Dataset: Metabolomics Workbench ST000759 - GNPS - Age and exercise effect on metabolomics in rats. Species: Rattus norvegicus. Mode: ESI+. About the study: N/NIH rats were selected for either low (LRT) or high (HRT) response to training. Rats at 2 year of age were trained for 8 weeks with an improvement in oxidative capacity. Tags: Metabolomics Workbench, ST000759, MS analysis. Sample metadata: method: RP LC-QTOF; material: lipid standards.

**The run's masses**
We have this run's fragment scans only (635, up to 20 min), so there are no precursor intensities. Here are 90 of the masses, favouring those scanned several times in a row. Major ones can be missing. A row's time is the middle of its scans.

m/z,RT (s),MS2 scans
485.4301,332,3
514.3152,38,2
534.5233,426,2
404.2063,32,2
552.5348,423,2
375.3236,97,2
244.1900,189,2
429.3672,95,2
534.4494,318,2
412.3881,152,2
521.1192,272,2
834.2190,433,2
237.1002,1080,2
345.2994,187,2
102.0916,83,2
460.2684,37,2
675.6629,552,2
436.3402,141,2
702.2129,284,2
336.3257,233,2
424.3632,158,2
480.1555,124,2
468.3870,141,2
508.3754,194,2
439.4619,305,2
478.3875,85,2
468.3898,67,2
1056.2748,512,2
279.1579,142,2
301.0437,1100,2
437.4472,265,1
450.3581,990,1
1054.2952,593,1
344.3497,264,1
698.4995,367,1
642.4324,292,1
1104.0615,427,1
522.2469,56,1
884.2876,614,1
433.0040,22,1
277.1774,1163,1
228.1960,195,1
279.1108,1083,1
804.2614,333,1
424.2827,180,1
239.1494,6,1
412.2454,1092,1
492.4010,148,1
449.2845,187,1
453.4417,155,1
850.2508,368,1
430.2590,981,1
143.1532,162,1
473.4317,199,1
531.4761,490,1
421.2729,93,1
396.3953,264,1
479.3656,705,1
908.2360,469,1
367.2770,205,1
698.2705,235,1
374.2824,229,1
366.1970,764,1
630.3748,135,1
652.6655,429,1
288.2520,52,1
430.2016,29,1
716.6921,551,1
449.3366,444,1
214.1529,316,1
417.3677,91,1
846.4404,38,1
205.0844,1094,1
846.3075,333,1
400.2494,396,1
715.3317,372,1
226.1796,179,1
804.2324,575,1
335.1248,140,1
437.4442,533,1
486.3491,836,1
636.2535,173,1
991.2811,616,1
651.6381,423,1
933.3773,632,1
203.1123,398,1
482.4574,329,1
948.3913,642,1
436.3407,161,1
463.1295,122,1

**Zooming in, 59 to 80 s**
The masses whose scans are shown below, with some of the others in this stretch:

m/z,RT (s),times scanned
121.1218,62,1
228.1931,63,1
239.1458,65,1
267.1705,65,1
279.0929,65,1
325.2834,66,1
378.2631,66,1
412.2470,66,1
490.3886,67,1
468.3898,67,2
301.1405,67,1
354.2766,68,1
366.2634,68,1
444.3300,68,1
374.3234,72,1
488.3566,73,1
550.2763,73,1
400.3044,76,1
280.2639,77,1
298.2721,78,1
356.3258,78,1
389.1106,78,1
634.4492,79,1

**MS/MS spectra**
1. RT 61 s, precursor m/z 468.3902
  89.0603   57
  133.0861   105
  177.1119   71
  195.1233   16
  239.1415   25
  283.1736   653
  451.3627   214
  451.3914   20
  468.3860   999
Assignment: [M+NH4]+ of C24H50O7; a weak lead is Hexaethylene glycol monododecyl ether, CCCCCCCCCCCCOCCOCCOCCOCCOCCOCCO or something close to it. Estimated probability 0.51. Likely class: Organooxygen compounds.
Peak formulas, by exact mass:
- 283.1736: C12H27O7+
- 451.3627: C24H51O7+ (NH3 lost)
- 468.3860: precursor
Structure candidates for C24H50O7 [M+NH4]+, most likely first:
- Hexaethylene glycol monododecyl ether, CCCCCCCCCCCCOCCOCCOCCOCCOCCOCCO, p=0.27
- CCCCCCCCCCC(C)OCCOCCOCCOCCOCCOCCO (in silico), p=0.04
- CCCCCCCC(CCCC)OCCOCCOCCOCCOCCOCCO, p=0.03
- something else, p=0.66

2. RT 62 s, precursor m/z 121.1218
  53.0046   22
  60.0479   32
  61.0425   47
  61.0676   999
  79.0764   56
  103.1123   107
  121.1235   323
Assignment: Ion formula probably C6H17O2+. Much of the strong signal is not assigned to this ion.

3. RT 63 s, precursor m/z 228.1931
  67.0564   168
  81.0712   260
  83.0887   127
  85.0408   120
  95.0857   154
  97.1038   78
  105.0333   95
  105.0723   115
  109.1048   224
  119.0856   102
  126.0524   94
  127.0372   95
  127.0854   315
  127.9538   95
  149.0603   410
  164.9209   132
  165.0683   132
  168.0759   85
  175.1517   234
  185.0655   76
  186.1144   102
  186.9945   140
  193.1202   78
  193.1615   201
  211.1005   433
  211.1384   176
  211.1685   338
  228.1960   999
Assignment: Neutral losses: NH3 to 211.1685.

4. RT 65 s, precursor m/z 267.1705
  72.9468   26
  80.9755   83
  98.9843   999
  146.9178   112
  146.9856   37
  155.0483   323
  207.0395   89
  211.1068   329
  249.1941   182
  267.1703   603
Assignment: Likely Tributyl phosphate, CCCCOP(=O)(OCCCC)OCCCC (C12H27O4P, [M+H]+). Estimated probability 0.85. Likely class: Organic phosphoric acids and derivatives. This scan alone may not settle the call.
Peak formulas, by exact mass:
- 80.9755: H2O3P+
- 98.9843: H4O4P+
- 155.0483: C4H12O4P+
- 267.1703: precursor
Structure candidates for C12H27O4P [M+H]+, most likely first:
- Tributyl phosphate, CCCCOP(=O)(OCCCC)OCCCC, p=0.85
- something else, p=0.15

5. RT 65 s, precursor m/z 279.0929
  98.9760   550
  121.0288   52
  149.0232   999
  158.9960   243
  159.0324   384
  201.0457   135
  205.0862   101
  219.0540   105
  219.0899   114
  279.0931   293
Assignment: Ion formula C18H16OP+; adduct and structure open. Much of the strong signal is not assigned to this ion.

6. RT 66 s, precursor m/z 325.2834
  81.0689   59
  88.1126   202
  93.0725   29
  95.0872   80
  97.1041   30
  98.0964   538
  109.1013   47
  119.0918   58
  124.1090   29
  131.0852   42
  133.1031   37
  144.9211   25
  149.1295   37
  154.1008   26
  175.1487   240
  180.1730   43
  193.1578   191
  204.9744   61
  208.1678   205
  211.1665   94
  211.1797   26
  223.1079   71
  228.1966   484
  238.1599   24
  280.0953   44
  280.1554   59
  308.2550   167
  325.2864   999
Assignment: Ion formula C19H37N2O2+; adduct and structure open. Estimated probability 0.92.
Peak formulas, by exact mass:
- 81.0689: C6H9+
- 88.1126: C5H14N+
- 95.0872: C7H11+
- 98.0964: C6H12N+
- 109.1013: C8H13+
- 131.0852: C10H11+
- 133.1031: C10H13+
- 149.1295: C6H17N2O2+
- 175.1487: C13H19+
- 180.1730: C12H22N+
- 193.1578: C13H21O+
- 208.1678: C13H22NO+
- 211.1797: C12H23N2O+
- 228.1966: C13H26NO2+ (C6H11N lost)
- 325.2864: precursor

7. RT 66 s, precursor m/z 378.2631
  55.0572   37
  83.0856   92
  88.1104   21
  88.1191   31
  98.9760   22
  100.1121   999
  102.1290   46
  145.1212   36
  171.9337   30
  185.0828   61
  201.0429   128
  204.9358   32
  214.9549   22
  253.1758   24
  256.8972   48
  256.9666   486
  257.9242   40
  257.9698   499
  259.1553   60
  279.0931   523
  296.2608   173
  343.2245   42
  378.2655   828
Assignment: Likely formula C22H35NO4 ([M+H]+, ion C22H36NO4+).

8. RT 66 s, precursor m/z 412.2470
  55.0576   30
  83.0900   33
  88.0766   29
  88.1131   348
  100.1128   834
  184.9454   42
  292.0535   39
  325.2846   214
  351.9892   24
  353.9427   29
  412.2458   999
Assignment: Fragments with one fitting formula: 100.1128 C6H14N+, 88.1131 C5H14N+.

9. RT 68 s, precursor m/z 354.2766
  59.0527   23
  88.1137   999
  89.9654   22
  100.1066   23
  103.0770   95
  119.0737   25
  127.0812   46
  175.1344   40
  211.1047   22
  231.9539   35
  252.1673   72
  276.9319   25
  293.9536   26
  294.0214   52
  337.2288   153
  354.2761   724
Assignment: Fragments with one fitting formula: 103.0770 C5H11O2+, 88.1137 C5H14N+.

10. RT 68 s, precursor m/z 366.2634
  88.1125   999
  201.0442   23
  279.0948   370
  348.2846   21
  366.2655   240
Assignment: Ion formula probably C21H36NO4+. Estimated probability 0.85.
Peak formulas, by exact mass:
- 88.1125: C5H14N+
- 366.2655: precursor
Structure candidates for C21H35NO4 [M+H]+, most likely first:
- CCCCCCCCCCCCNC(Cc1ccc(O)c(O)c1)C(=O)O, p=0.07
- something else, p=0.93

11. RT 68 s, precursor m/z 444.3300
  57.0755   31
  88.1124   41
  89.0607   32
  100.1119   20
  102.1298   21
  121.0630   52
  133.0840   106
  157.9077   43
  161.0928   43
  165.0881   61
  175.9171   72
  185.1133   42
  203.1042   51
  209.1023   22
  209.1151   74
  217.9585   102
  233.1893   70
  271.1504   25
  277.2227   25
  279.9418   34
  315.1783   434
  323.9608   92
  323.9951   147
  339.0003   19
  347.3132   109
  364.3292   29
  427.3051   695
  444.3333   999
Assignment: Tentatively CC(C)(C)CC(C)(C)c1ccc(OCCOCCOCCOCCOCCO)cc1 (C24H42O6, [M+NH4]+). Estimated probability 0.70. Likely class: Benzene and substituted derivatives. This scan alone may not settle the call.
Peak formulas, by exact mass:
- 209.1151: C12H17O3+
- 233.1893: C16H25O+
- 315.1783: C16H27O6+
- 347.3132: C20H43O4+ (C4H3NO2 lost)
- 427.3051: C24H43O6+ (NH3 lost)
- 444.3333: precursor
Structure candidates for C24H42O6 [M+NH4]+, most likely first:
- CC(C)(C)CC(C)(C)c1ccc(OCCOCCOCCOCCOCCO)cc1, p=0.70
- CCCCCC(C)(C)c1ccc(OCCOCCOCCOCCOCCO)cc1, p=0.03
- something else, p=0.27

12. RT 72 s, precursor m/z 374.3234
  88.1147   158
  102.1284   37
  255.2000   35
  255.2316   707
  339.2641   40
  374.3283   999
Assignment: Ranked ion formulas (unconfirmed): C21H44NO4+, score 0.59. Fragments with one fitting formula: 102.1284 C6H16N+.

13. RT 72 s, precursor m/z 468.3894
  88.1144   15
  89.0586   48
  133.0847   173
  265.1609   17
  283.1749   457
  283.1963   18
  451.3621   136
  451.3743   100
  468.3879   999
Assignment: [M+NH4]+ of C24H50O7; a weak lead is Hexaethylene glycol monododecyl ether, CCCCCCCCCCCCOCCOCCOCCOCCOCCOCCO or something close to it. Estimated probability 0.51. Likely class: Organooxygen compounds.
Peak formulas, by exact mass:
- 283.1749: C12H27O7+
- 451.3621: C24H51O7+ (NH3 lost)
- 468.3879: precursor
Structure candidates for C24H50O7 [M+NH4]+, most likely first:
- Hexaethylene glycol monododecyl ether, CCCCCCCCCCCCOCCOCCOCCOCCOCCOCCO, p=0.27
- CCCCCCCCCCC(C)OCCOCCOCCOCCOCCOCCO (in silico), p=0.04
- CCCCCCCC(CCCC)OCCOCCOCCOCCOCCOCCO, p=0.03
- something else, p=0.66

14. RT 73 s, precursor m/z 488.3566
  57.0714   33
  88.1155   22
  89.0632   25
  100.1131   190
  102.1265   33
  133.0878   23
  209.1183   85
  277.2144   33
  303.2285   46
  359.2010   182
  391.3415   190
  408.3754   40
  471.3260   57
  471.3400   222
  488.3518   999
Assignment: Fragments with one fitting formula: 102.1265 C6H16N+, 100.1131 C6H14N+, 57.0714 C4H9+.

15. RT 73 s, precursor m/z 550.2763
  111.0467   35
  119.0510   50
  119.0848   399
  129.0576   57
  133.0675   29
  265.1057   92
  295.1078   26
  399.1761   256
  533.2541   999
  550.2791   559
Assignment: Ion formula probably C32H40NO7+. Estimated probability 0.58.
Peak formulas, by exact mass:
- 119.0510: C8H7O+
- 119.0848: C9H11+
- 265.1057: C14H17O5+
- 399.1761: C23H27O6+
- 533.2541: C32H37O7+ (NH3 lost)
- 550.2791: precursor

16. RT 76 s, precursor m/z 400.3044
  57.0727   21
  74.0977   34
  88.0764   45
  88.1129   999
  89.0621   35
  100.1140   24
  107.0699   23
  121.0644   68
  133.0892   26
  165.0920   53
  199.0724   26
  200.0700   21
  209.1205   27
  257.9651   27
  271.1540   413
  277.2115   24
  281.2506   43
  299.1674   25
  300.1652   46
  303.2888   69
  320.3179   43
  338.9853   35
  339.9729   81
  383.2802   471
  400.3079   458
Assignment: Ion formula probably C22H42NO5+. Estimated probability 0.79.
Peak formulas, by exact mass:
- 121.0644: C8H9O+
- 165.0920: C10H13O2+
- 271.1540: C14H23O5+
- 281.2506: C18H33O2+
- 303.2888: C18H39O3+ (C4H3NO2 lost)
- 383.2802: C22H39O5+ (NH3 lost)
- 400.3079: precursor

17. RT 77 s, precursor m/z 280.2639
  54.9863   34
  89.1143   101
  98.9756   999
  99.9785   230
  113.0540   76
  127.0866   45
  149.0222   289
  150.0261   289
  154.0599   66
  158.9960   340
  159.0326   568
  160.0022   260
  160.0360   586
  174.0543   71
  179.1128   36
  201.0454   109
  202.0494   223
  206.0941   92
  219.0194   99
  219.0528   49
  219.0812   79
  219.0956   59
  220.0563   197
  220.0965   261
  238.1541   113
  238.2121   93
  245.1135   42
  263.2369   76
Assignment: Ion formula probably C18H34NO+. Another ion of the same compound would help confirm this. Much of the strong signal is not assigned to this ion.

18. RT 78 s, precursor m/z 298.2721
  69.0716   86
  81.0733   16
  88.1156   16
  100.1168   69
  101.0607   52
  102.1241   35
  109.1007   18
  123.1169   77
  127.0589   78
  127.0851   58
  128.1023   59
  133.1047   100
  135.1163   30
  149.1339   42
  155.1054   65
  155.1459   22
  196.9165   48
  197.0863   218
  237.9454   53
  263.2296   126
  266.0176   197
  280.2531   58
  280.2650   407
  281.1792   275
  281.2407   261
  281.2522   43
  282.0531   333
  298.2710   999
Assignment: Ion formula C18H36NO2+; adduct and structure open.

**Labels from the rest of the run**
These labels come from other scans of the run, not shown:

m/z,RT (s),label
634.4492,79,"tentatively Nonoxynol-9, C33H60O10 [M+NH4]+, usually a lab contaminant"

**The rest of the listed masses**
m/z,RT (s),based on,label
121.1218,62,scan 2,tentatively C6H17O2+ (the spectrum may be mixed)
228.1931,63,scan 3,unassigned
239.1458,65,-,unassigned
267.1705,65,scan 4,"likely Tributyl phosphate, C12H27O4P [M+H]+, usually a lab contaminant"
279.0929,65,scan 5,probably C18H16OP+ (the spectrum may be mixed)
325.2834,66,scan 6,C19H37N2O2+
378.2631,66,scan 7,probably C22H35NO4 [M+H]+
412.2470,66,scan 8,unassigned
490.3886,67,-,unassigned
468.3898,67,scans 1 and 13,"tentatively Hexaethylene glycol monododecyl ether or an isomer, C24H50O7 [M+NH4]+, usually a lab contaminant"
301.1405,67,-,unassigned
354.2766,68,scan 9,unassigned
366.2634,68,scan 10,tentatively C21H36NO4+
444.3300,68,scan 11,"tentatively CC(C)(C)CC(C)(C)c1ccc(OCCOCCOCCOCCOCCO)cc1, C24H42O6 [M+NH4]+, usually a lab contaminant"
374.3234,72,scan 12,unassigned
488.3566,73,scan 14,unassigned
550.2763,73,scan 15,tentatively C32H40NO7+
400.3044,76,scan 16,tentatively C22H42NO5+
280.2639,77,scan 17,tentatively C18H34NO+ (the spectrum may be mixed)
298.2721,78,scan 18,probably C18H36NO2+
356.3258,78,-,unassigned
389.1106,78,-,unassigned